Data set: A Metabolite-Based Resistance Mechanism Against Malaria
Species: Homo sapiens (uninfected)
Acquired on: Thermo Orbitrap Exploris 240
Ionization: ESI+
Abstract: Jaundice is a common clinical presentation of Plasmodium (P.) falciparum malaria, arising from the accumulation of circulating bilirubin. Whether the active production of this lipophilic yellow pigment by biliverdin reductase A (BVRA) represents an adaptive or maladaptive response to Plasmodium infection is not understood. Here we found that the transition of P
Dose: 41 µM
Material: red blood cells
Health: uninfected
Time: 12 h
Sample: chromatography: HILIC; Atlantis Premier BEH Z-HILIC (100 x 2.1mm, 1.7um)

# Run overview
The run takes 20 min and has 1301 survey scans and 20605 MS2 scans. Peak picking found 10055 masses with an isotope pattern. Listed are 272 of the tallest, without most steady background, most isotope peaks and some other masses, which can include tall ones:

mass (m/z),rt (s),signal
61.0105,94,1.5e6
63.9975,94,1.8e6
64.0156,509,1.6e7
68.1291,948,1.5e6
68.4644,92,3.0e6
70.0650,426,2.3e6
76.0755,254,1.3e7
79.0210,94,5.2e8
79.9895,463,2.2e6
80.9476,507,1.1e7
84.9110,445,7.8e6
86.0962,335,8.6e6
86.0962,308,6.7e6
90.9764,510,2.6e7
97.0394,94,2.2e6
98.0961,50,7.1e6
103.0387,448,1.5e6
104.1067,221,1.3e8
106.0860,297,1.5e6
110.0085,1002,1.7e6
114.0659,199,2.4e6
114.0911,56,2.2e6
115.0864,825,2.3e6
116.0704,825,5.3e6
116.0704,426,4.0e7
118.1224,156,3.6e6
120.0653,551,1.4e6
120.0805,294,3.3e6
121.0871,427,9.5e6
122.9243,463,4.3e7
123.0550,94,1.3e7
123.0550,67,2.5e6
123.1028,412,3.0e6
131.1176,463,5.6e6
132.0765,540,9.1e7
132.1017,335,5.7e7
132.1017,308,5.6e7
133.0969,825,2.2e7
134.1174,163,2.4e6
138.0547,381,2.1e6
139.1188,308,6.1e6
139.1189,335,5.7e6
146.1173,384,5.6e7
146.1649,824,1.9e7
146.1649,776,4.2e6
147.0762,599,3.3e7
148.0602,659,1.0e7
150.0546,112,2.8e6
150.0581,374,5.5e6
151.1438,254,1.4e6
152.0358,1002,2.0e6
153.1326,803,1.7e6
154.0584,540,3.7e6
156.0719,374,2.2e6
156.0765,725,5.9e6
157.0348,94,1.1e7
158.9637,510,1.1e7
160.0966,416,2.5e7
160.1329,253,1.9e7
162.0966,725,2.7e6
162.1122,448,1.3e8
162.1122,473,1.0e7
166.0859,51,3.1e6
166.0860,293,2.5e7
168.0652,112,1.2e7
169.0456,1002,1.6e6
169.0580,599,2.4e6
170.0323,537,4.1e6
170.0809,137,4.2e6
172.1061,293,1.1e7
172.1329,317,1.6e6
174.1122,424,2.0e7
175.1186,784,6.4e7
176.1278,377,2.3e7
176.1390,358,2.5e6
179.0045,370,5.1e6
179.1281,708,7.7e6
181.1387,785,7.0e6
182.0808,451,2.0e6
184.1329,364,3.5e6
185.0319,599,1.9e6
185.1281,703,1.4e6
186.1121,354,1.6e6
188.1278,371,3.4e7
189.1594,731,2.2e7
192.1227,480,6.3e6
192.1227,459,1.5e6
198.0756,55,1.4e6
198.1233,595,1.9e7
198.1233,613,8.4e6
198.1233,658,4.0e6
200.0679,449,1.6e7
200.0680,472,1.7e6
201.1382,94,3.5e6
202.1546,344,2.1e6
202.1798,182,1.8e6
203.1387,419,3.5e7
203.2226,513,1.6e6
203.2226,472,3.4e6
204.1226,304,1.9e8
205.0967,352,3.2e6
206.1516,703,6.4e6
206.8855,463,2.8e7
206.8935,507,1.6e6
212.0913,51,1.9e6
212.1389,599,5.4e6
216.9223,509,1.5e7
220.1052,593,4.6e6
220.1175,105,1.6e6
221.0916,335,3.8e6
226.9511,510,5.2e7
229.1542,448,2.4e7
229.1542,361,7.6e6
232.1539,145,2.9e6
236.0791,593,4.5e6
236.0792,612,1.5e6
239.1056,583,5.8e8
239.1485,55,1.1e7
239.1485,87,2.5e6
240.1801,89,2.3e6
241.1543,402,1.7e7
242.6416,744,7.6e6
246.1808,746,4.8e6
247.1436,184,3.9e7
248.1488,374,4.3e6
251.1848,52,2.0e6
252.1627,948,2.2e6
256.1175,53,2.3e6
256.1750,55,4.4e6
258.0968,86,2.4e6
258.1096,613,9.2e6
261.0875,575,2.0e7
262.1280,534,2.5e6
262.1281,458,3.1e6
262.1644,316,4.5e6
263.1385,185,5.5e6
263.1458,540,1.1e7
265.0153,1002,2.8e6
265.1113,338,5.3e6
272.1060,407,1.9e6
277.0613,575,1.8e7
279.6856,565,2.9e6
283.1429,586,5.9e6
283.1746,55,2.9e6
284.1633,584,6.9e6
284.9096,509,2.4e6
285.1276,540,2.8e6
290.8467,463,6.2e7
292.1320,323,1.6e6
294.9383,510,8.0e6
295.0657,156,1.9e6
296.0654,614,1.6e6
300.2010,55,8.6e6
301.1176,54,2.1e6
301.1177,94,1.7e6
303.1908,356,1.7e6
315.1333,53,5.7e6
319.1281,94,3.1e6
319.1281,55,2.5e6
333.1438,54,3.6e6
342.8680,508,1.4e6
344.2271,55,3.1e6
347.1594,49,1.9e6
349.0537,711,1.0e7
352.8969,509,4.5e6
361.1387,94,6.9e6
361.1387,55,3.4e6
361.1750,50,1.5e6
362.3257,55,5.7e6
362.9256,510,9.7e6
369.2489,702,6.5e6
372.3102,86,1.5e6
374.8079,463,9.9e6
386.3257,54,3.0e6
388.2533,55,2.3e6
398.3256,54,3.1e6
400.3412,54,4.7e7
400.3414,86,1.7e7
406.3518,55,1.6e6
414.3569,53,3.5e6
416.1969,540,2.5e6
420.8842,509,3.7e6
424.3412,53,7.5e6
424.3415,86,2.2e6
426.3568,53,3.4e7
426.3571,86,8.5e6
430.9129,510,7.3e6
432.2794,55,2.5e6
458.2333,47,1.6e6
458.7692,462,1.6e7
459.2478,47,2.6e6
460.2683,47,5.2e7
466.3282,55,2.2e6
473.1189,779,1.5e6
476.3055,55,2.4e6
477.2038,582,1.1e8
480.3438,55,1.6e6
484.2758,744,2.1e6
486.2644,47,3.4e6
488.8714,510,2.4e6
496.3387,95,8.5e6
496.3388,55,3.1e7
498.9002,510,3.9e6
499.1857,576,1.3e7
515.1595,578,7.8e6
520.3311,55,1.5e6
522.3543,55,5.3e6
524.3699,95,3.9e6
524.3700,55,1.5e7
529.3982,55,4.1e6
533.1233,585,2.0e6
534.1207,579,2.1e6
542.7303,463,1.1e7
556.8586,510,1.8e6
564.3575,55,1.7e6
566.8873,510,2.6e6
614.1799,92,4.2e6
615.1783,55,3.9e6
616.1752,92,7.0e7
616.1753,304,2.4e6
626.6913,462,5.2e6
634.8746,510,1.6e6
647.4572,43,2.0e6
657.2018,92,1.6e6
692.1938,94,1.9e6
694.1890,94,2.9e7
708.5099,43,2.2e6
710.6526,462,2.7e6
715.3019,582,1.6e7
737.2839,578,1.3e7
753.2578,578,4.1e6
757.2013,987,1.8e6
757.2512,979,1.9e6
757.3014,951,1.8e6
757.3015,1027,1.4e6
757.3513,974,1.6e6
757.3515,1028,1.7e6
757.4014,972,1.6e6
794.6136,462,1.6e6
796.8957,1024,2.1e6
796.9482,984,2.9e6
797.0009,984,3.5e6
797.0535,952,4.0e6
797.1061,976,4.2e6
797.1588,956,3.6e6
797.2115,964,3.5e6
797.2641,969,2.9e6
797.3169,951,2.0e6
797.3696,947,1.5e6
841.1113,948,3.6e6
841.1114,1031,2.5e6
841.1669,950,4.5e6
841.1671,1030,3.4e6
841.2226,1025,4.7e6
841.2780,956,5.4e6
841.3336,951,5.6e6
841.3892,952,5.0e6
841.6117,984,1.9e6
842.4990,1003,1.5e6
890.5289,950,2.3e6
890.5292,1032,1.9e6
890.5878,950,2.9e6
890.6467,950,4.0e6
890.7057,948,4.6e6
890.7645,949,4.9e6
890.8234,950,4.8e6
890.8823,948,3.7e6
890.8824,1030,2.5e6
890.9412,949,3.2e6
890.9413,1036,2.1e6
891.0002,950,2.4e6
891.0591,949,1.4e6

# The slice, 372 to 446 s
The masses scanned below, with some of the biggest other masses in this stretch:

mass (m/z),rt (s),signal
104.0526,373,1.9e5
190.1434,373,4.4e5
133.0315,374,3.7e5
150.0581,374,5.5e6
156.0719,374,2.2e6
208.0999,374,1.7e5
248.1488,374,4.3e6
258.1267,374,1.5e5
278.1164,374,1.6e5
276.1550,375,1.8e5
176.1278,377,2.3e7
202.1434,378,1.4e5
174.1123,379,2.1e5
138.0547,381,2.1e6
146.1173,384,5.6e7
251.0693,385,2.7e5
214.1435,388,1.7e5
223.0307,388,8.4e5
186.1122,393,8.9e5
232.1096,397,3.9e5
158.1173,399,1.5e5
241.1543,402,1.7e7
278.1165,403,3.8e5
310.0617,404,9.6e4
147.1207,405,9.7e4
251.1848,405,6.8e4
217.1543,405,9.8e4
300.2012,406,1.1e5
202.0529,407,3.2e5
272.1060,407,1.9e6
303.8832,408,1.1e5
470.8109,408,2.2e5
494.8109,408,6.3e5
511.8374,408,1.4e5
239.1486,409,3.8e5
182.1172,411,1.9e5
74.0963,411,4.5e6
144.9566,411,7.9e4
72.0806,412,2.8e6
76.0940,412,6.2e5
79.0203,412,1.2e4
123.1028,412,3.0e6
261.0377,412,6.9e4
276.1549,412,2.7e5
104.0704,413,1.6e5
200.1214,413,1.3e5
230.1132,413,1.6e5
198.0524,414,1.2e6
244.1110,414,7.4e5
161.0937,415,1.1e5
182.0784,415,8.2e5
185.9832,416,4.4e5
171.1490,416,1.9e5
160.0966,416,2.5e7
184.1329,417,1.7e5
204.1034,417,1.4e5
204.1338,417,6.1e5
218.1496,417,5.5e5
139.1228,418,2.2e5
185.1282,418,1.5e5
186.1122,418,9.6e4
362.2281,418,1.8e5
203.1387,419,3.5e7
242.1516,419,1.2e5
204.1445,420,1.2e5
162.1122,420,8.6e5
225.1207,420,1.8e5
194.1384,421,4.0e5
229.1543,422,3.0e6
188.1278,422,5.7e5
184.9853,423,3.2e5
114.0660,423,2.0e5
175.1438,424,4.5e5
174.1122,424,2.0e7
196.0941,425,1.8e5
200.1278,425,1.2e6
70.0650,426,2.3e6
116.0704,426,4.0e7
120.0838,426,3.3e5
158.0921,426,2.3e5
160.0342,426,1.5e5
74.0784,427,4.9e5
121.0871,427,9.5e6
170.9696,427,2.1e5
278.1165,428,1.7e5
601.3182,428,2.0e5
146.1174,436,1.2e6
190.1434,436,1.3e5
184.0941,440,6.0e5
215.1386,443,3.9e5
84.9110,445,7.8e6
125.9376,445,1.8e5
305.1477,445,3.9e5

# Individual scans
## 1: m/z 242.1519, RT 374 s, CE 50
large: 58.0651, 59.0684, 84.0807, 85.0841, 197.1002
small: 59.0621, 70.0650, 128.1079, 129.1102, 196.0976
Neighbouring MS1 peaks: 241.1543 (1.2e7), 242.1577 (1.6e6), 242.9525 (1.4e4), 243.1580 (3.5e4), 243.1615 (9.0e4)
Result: Small ions: 84.0807 C5H10N+, 70.0650 C4H8N+, 58.0651 C3H8N+. No formula scored well. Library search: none. The spectrum may be mixed.

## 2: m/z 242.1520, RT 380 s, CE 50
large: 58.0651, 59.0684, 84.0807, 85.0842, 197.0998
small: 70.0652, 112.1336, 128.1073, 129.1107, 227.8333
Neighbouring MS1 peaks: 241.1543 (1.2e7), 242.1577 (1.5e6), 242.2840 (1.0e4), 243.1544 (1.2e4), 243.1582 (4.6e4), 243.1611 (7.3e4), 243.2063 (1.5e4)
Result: Small ions: 128.1073 C7H14NO+, 84.0807 C5H10N+, 70.0652 C4H8N+, 58.0651 C3H8N+. No formula scored well. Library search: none. The spectrum may be mixed.

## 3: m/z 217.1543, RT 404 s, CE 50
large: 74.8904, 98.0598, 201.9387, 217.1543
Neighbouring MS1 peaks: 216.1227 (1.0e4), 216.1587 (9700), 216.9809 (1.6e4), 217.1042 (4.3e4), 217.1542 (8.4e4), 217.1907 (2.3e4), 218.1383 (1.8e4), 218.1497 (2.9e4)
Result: Tentative composition C10H21N2O3+. This scan alone may not settle the call.

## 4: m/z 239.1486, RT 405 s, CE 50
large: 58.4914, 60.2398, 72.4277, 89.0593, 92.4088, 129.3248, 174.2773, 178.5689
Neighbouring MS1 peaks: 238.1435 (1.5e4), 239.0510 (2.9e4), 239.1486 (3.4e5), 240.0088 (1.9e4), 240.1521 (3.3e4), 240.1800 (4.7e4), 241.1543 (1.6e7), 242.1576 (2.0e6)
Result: The ion is C10H23O6+. This scan alone may not settle the call. Much of the strong signal is not assigned to this ion.

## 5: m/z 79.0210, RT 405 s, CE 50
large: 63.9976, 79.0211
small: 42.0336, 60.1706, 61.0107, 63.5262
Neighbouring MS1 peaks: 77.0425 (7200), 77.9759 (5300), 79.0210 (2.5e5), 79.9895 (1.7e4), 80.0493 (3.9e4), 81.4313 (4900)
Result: [M+H]+ of C2H6OS, probably Dimethyl sulfoxide, C[S+](C)[O-]. (p = 0.89).
Peak formulas, by exact mass:
61.0107 C2H5S+ (H2O lost)
79.0211 C2H7OS+ precursor
Candidates for C2H6OS [M+H]+, with the chance of each:
Dimethyl sulfoxide, C[S+](C)[O-]: 0.89
none of these: 0.11

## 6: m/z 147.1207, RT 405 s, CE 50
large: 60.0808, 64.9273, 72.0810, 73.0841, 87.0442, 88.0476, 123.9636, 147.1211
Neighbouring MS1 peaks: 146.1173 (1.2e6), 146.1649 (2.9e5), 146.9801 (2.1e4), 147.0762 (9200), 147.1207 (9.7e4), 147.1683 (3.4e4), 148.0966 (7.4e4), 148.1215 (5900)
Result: The ion is C7H16NO2+. The selected precursor is its M+1 isotope peak.

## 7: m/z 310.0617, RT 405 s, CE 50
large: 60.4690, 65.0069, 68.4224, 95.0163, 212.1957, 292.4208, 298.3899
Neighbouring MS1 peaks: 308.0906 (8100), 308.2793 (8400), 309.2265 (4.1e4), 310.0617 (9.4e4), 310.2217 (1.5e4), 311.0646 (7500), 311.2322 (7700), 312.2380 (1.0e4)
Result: The ion is C11H17KN3O3S+. Another ion of the same compound would help confirm this. Much of the strong signal is not assigned to this ion.

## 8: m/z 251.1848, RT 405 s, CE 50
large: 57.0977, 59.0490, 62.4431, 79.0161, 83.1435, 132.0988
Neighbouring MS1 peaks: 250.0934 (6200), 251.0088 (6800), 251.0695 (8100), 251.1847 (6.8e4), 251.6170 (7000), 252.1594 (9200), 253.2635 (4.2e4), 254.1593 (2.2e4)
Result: Tentative composition C12H27O5+. Much of the strong signal is not assigned to this ion.

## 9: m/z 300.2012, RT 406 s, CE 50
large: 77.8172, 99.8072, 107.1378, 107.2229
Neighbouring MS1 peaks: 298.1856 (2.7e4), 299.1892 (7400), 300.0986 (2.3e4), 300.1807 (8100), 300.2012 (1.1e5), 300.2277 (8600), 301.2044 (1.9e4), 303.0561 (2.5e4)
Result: Tentative composition C12H30NO7+. Another ion of the same compound would help confirm this. Much of the strong signal is not assigned to this ion.

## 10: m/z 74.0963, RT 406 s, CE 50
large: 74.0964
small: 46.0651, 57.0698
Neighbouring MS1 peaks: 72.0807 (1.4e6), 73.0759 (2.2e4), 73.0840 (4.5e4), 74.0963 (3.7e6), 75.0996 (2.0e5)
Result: The ion is C4H12N+. (p = 1.00).
Peak formulas, by exact mass:
46.0651 C2H8N+ (C2H4 lost)
57.0698 C4H9+ (NH3 lost)
74.0964 C4H12N+ precursor

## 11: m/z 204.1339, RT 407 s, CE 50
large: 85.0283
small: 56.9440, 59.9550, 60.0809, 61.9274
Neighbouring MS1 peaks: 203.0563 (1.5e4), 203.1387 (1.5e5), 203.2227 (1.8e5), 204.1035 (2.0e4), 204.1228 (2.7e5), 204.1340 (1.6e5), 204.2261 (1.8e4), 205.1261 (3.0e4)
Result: Ranked ion formulas (unconfirmed): C8H18N3O3+, score 0.67. If C8H18N3O3+: assigned ions: 85.0283 C4H5O2+, 60.0809 C3H10N+. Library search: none. The spectrum may be mixed.

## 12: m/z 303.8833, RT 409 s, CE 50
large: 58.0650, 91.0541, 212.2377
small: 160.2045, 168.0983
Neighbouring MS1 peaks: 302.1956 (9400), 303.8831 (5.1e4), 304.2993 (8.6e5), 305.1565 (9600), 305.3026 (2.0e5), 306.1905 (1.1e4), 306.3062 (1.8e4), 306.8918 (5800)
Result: Small ions: 91.0541 C7H7+, 58.0650 C3H8N+. No formula scored well. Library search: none. The spectrum may be mixed.

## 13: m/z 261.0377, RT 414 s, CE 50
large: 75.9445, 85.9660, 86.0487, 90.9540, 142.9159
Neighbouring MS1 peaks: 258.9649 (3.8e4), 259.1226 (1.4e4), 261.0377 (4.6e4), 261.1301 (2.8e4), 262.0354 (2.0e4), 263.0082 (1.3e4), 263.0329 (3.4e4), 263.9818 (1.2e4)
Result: Likely inorganic or metal-containing ion. (p = 0.65)

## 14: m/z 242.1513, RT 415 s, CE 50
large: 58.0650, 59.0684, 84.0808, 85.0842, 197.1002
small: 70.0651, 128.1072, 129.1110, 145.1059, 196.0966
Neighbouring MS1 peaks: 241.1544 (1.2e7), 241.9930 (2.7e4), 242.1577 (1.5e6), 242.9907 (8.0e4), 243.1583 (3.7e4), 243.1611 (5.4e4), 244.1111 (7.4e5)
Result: Small ions: 128.1072 C7H14NO+, 84.0808 C5H10N+, 70.0651 C4H8N+, 58.0650 C3H8N+. No formula scored well. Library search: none. The spectrum may be mixed.

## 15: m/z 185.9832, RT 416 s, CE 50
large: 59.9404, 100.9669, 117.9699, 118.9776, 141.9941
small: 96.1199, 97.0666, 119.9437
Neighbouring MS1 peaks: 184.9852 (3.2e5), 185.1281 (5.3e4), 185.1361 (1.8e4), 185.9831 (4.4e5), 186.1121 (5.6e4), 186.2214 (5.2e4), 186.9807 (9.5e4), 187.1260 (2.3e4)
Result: Likely inorganic or metal-containing ion. (p = 0.80)

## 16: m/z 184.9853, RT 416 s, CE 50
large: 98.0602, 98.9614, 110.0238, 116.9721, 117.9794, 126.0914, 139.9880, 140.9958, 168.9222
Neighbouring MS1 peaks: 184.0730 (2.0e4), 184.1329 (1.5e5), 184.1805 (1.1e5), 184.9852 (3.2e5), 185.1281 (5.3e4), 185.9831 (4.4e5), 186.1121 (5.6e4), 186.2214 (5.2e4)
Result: Likely inorganic or metal-containing ion. This scan alone may not settle the call. (p = 0.78)

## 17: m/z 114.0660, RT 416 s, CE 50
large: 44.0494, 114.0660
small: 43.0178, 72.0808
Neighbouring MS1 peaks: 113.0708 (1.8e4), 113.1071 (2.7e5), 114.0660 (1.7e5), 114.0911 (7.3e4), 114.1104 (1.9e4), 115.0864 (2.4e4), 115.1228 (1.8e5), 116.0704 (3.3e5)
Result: [M+H]+ of C4H7N3O, probably Creatinine, CN1CC(=O)NC1=N. (p = 0.86). Likely class: Carboxylic acids and derivatives.
Peak formulas, by exact mass:
43.0178 C2H3O+ (C2H5N3 lost)
44.0494 C2H6N+ (C2H2N2O lost)
114.0660 C4H8N3O+ precursor
Candidates for C4H7N3O [M+H]+, with the chance of each:
Creatinine, CN1CC(=O)NC1=N: 0.86
none of these: 0.14

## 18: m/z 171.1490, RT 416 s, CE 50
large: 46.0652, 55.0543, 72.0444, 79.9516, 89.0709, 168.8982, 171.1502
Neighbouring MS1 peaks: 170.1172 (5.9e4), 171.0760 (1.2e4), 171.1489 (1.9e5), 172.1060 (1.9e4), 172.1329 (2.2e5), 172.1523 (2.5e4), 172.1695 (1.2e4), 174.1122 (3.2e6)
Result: [M+H]+ of C9H18N2O, probably 3-Cyclohexyl-1,1-dimethylurea, CN(C)C(=O)NC1CCCCC1. (p = 0.90). Likely class: Organic carbonic acids and derivatives.
Peak formulas, by exact mass:
46.0652 C2H8N+ (C7H11NO lost)
55.0543 C4H7+ (C5H12N2O lost)
72.0444 C3H6NO+ (C6H13N lost)
89.0709 C3H9N2O+ (C6H10 lost)
171.1502 C9H19N2O+ precursor
Candidates for C9H18N2O [M+H]+, with the chance of each:
3-Cyclohexyl-1,1-dimethylurea, CN(C)C(=O)NC1CCCCC1: 0.90
none of these: 0.10

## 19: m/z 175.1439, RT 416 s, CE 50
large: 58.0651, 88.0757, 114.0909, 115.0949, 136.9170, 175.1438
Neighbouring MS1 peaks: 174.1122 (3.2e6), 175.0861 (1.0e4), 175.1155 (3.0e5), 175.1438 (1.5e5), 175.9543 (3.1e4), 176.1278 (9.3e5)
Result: The ion is C8H19N2O2+. (p = 0.99) The spectrum may be mixed.
Peak formulas, by exact mass:
58.0651 C3H8N+ (C5H11NO2 lost)
88.0757 C4H10NO+ (C4H9NO lost)
114.0909 C6H12NO+ (C2H7NO lost)
175.1438 C8H19N2O2+ precursor

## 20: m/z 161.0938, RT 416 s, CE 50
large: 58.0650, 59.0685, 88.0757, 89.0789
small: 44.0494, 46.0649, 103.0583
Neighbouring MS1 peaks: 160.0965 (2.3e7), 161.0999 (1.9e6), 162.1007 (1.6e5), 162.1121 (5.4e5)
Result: Small ions: 88.0757 C4H10NO+, 58.0650 C3H8N+, 46.0649 C2H8N+, 44.0494 C2H6N+. No formula scored well. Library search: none. The spectrum may be mixed.

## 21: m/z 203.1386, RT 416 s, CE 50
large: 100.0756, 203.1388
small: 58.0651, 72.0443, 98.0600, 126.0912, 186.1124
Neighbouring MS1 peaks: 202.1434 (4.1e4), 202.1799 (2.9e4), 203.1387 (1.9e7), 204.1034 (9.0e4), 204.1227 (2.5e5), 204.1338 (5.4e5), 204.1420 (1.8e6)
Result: [M+H]+ of C9H18N2O3; best candidate, uncertain: N-Acetylisoputreanine, CC(=O)NCCCNCCCC(=O)O. (p = 0.68). Likely class: Carboxylic acids and derivatives.
Peak formulas, by exact mass:
72.0443 C3H6NO+ (C6H13NO2 lost)
100.0756 C5H10NO+ (C4H9NO2 lost)
126.0912 C7H12NO+ (C2H7NO2 lost)
203.1388 C9H19N2O3+ precursor
Candidates for C9H18N2O3 [M+H]+, with the chance of each:
N-Acetylisoputreanine, CC(=O)NCCCNCCCC(=O)O: 0.68
none of these: 0.32

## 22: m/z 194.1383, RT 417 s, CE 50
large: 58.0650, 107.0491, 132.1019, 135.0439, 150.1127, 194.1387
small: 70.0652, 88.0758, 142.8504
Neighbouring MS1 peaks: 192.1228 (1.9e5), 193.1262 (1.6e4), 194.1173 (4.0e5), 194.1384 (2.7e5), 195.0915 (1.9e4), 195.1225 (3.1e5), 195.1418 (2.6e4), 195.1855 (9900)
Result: The ion is C8H20NO4+. The spectrum may be mixed.

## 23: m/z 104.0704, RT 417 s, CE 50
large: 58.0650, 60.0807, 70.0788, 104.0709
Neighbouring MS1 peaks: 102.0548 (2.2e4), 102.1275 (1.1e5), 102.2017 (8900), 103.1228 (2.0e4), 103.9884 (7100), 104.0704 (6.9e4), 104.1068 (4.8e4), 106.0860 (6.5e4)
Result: Likely formula C4H9NO2 ([M+H]+, ion C4H10NO2+). (p = 0.71).
Peak formulas, by exact mass:
58.0650 C3H8N+ (CH2O2 lost)
60.0807 C3H10N+ (CO2 lost)
104.0709 C4H10NO2+ precursor

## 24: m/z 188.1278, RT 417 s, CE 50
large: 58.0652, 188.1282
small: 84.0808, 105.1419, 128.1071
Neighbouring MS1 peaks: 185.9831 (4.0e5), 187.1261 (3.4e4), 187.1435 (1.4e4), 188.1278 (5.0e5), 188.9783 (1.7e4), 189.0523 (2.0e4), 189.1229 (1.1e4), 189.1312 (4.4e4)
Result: Likely formula C9H17NO3 ([M+H]+, ion C9H18NO3+). (p = 0.80).
Peak formulas, by exact mass:
58.0652 C3H8N+ (C6H10O3 lost)
84.0808 C5H10N+ (C4H8O3 lost)
128.1071 C7H14NO+ (C2H4O2 lost)
188.1282 C9H18NO3+ precursor

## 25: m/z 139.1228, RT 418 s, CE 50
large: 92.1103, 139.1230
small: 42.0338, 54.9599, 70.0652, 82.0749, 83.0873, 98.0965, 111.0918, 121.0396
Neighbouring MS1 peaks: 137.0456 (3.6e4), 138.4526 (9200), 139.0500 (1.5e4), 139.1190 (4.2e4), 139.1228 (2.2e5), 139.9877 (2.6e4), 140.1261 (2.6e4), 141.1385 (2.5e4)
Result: The ion is C8H15N2+. (p = 0.99).
Peak formulas, by exact mass:
42.0338 C2H4N+ (C6H11N lost)
70.0652 C4H8N+ (C4H7N lost)
98.0965 C6H12N+ (C2H3N lost)
111.0918 C6H11N2+ (C2H4 lost)
139.1230 C8H15N2+ precursor

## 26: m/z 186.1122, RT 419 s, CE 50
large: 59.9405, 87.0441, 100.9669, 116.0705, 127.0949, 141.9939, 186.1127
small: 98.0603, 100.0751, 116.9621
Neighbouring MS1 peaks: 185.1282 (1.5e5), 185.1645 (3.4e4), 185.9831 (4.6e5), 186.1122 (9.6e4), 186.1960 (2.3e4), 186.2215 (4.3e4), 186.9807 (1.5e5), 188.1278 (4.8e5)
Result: The ion is C9H16NO3+. This scan alone may not settle the call. Much of the strong signal is not assigned to this ion. The spectrum may be mixed.

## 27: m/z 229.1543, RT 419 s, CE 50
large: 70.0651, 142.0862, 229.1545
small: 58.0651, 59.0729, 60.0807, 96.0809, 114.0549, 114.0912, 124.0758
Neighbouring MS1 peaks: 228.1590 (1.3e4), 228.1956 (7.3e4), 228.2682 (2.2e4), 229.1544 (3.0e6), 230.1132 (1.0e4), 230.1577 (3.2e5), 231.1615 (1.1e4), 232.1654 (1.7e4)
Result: [M]+ of C11H21N2O3; best candidate, uncertain: Tmap, CC(C(=O)N1CCCC1C(=O)[O-])[N+](C)(C)C. (p = 0.70). Likely class: Carboxylic acids and derivatives.
Peak formulas, by exact mass:
58.0651 C3H8N+ (C8H13NO3 lost)
60.0807 C3H10N+ (C8H11NO3 lost)
70.0651 C4H8N+ (C7H13NO3 lost)
96.0809 C6H10N+ (C5H11NO3 lost)
114.0549 C5H8NO2+ (C6H13NO lost)
114.0912 C6H12NO+ (C5H9NO2 lost)
124.0758 C7H10NO+ (C4H11NO2 lost)
142.0862 C7H12NO2+ (C4H9NO lost)
229.1545 C11H21N2O3+ precursor
Candidates for C11H20N2O3 [M]+, with the chance of each:
Tmap, CC(C(=O)N1CCCC1C(=O)[O-])[N+](C)(C)C: 0.70
none of these: 0.30

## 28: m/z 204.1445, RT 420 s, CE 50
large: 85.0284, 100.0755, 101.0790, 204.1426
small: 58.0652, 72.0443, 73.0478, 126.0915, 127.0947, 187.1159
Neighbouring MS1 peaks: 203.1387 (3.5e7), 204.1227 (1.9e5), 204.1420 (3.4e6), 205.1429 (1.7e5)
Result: No formula scored well. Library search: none.

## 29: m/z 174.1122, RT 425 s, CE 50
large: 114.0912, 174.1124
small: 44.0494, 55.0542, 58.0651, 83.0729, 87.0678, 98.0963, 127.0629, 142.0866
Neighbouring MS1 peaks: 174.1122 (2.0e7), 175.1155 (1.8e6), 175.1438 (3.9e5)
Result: The ion is C8H16NO3+. (p = 1.00).
Peak formulas, by exact mass:
44.0494 C2H6N+ (C6H10O3 lost)
55.0542 C4H7+ (C4H9NO3 lost)
58.0651 C3H8N+ (C5H8O3 lost)
98.0963 C6H12N+ (C2H4O3 lost)
114.0912 C6H12NO+ (C2H4O2 lost)
142.0866 C7H12NO2+ (CH4O lost)
174.1124 C8H16NO3+ precursor
Candidates for C8H16NO3 [M]+, with the chance of each:
COC(=O)C1CC(O)C[N+]1(C)C (in silico): 0.12
COC(=O)C1C(O)CC[N+]1(C)C (in silico): 0.07
none of these: 0.81

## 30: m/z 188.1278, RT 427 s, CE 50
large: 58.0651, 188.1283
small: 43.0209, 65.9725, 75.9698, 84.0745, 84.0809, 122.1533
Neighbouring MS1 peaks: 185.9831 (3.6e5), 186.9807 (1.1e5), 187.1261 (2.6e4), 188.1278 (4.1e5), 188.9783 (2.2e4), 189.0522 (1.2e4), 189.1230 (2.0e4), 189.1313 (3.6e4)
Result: The ion is C9H18NO3+. (p = 0.94).
Peak formulas, by exact mass:
58.0651 C3H8N+ (C6H10O3 lost)
84.0809 C5H10N+ (C4H8O3 lost)
188.1283 C9H18NO3+ precursor

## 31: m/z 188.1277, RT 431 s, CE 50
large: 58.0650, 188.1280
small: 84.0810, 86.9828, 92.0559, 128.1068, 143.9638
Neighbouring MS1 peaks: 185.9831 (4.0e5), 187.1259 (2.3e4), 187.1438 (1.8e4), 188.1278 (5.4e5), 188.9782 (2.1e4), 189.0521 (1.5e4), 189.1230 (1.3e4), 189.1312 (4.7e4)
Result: The ion is C9H18NO3+. (p = 0.99).
Peak formulas, by exact mass:
58.0650 C3H8N+ (C6H10O3 lost)
84.0810 C5H10N+ (C4H8O3 lost)
128.1068 C7H14NO+ (C2H4O2 lost)
188.1280 C9H18NO3+ precursor
Candidates for C9H18NO3 [M]+, with the chance of each:
CC(=O)OC1CC[N+](C)(C)CCO1 (in silico): 0.14
none of these: 0.86

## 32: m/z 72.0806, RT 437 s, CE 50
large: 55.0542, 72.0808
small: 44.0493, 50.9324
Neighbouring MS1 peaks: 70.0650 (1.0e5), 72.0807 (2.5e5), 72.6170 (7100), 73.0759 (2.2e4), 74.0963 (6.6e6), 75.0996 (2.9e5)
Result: Likely formula C4H9N ([M+H]+, ion C4H10N+). (p = 0.90).
Peak formulas, by exact mass:
44.0493 C2H6N+ (C2H4 lost)
55.0542 C4H7+ (NH3 lost)
72.0808 C4H10N+ precursor
Candidates for C4H9N [M+H]+, with the chance of each:
Pyrrolidine, C1CCNC1: 0.18
N-methylprop-1-en-2-amine, C=C(C)NC: 0.03
but-1-en-2-amine, C=C(N)CC: 0.03
none of these: 0.76

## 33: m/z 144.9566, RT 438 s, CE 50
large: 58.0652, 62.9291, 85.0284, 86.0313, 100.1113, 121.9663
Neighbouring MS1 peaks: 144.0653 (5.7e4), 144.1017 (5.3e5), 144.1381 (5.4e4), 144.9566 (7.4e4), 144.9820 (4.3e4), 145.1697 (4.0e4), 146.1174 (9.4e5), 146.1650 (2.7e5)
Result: Likely inorganic or metal-containing ion. This scan alone may not settle the call. (p = 0.78) The spectrum may be mixed.

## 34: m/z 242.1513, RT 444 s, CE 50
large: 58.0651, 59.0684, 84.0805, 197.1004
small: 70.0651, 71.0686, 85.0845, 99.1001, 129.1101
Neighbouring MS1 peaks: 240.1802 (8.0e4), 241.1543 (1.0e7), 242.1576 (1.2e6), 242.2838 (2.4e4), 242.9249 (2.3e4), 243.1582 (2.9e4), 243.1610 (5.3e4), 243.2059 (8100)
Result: Small ions: 84.0805 C5H10N+, 70.0651 C4H8N+, 58.0651 C3H8N+. No formula scored well. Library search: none. The spectrum may be mixed.

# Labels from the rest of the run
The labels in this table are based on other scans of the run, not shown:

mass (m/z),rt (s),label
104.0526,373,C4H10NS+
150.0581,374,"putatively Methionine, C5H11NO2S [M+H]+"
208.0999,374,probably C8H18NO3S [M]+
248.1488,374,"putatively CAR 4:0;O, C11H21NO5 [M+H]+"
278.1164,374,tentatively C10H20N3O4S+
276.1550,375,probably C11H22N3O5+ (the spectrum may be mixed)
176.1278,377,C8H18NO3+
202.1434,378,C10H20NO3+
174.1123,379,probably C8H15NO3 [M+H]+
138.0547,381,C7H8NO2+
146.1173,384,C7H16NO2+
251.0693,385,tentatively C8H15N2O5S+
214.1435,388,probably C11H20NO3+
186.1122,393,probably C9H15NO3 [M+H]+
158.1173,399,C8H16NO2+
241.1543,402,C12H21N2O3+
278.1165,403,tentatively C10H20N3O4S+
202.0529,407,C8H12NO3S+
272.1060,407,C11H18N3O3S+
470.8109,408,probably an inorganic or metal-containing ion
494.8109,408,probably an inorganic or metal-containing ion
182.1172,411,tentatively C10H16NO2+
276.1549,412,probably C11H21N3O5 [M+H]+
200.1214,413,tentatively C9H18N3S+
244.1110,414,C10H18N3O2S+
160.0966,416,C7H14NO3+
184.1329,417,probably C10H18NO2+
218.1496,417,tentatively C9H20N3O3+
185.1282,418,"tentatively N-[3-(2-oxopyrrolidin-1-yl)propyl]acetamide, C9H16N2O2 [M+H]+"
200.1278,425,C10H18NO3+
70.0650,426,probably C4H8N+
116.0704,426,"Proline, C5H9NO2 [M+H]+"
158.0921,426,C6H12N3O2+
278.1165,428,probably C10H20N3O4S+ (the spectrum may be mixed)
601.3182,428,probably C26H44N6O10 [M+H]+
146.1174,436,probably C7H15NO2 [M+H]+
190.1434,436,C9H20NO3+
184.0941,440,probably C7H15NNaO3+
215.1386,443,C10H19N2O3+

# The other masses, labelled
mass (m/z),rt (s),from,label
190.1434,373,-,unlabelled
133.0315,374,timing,probably [M+H-NH3]+ of the molecule that gives 150.0581 (putatively Methionine)
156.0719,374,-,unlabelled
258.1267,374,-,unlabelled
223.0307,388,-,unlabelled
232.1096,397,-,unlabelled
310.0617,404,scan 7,probably C11H17KN3O3S+ (the spectrum may be mixed)
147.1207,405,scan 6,perhaps an isotope peak of C7H16NO2+
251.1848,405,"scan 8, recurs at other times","tentatively C12H27O5+ (the spectrum may be mixed) (perhaps background, or a peak's tail)"
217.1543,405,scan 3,tentatively C10H21N2O3+
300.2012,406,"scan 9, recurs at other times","tentatively C12H30NO7+ (the spectrum may be mixed) (perhaps background, or a peak's tail)"
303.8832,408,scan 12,unlabelled
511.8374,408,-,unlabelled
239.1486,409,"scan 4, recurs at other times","probably C10H23O6+ (the spectrum may be mixed) (perhaps background, or a peak's tail)"
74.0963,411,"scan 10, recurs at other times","C4H12N+ (perhaps background, or a peak's tail)"
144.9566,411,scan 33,probably an inorganic or metal-containing ion
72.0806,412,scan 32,probably C4H9N [M+H]+
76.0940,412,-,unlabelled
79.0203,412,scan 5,"likely Dimethyl sulfoxide, C2H6OS [M+H]+, usually a lab contaminant"
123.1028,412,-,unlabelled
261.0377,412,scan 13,probably an inorganic or metal-containing ion
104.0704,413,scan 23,probably C4H9NO2 [M+H]+
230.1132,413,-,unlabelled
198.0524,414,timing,probably [M+K]+ of the molecule that gives 160.0966 (C7H13NO3)
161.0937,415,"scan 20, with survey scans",probably an isotope peak of 160.0966
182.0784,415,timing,probably [M+Na]+ of the molecule that gives 160.0966 (C7H13NO3)
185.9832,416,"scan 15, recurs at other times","probably an inorganic or metal-containing ion (perhaps background, or a peak's tail)"
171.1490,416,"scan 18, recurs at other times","likely 3-Cyclohexyl-1,1-dimethylurea, C9H18N2O [M+H]+ (perhaps background, or a peak's tail)"
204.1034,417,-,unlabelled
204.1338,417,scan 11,unlabelled
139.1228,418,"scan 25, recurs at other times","C8H15N2+ (perhaps background, or a peak's tail)"
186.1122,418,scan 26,probably C9H16NO3+ (the spectrum may be mixed)
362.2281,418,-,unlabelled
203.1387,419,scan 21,"tentatively N-Acetylisoputreanine, C9H18N2O3 [M+H]+"
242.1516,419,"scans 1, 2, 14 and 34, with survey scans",probably an isotope peak of 241.1543
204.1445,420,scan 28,unlabelled
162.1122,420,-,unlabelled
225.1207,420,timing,probably [M+Na]+ of the molecule that gives 203.1387 (tentatively N-Acetylisoputreanine)
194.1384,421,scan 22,probably C8H20NO4+ (the spectrum may be mixed)
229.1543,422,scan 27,"tentatively Tmap, C11H21N2O3 [M]+"
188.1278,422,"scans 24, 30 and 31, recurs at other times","probably C9H17NO3 [M+H]+ (perhaps background, or a peak's tail)"
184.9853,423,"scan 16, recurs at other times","probably an inorganic or metal-containing ion (perhaps background, or a peak's tail)"
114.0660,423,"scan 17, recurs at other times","likely Creatinine, C4H7N3O [M+H]+ (perhaps background, or a peak's tail)"
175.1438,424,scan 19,C8H19N2O2+ (the spectrum may be mixed)
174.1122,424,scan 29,C8H16NO3+
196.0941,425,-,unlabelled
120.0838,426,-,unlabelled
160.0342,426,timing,probably [M+2Na-H]+ of the molecule that gives 116.0704 (Proline)
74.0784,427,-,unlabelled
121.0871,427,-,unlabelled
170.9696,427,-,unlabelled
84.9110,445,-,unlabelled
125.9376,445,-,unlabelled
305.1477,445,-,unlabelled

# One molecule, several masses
- At 374 s, 2 masses probably come from one molecule, putatively Methionine (C5H11NO2S): 150.0581 [M+H]+ and 133.0315 [M+H-NH3]+.
- At 416 s, 3 masses probably come from one molecule, C7H13NO3: 160.0966 [M+H]+, 182.0784 [M+Na]+ and 198.0524 [M+K]+.
- At 419 s, 2 masses probably come from one molecule, tentatively N-Acetylisoputreanine (C9H18N2O3): 203.1387 [M+H]+ and 225.1207 [M+Na]+.
- At 426 s, 2 masses probably come from one molecule, Proline (C5H9NO2): 116.0704 [M+H]+ and 160.0342 [M+2Na-H]+.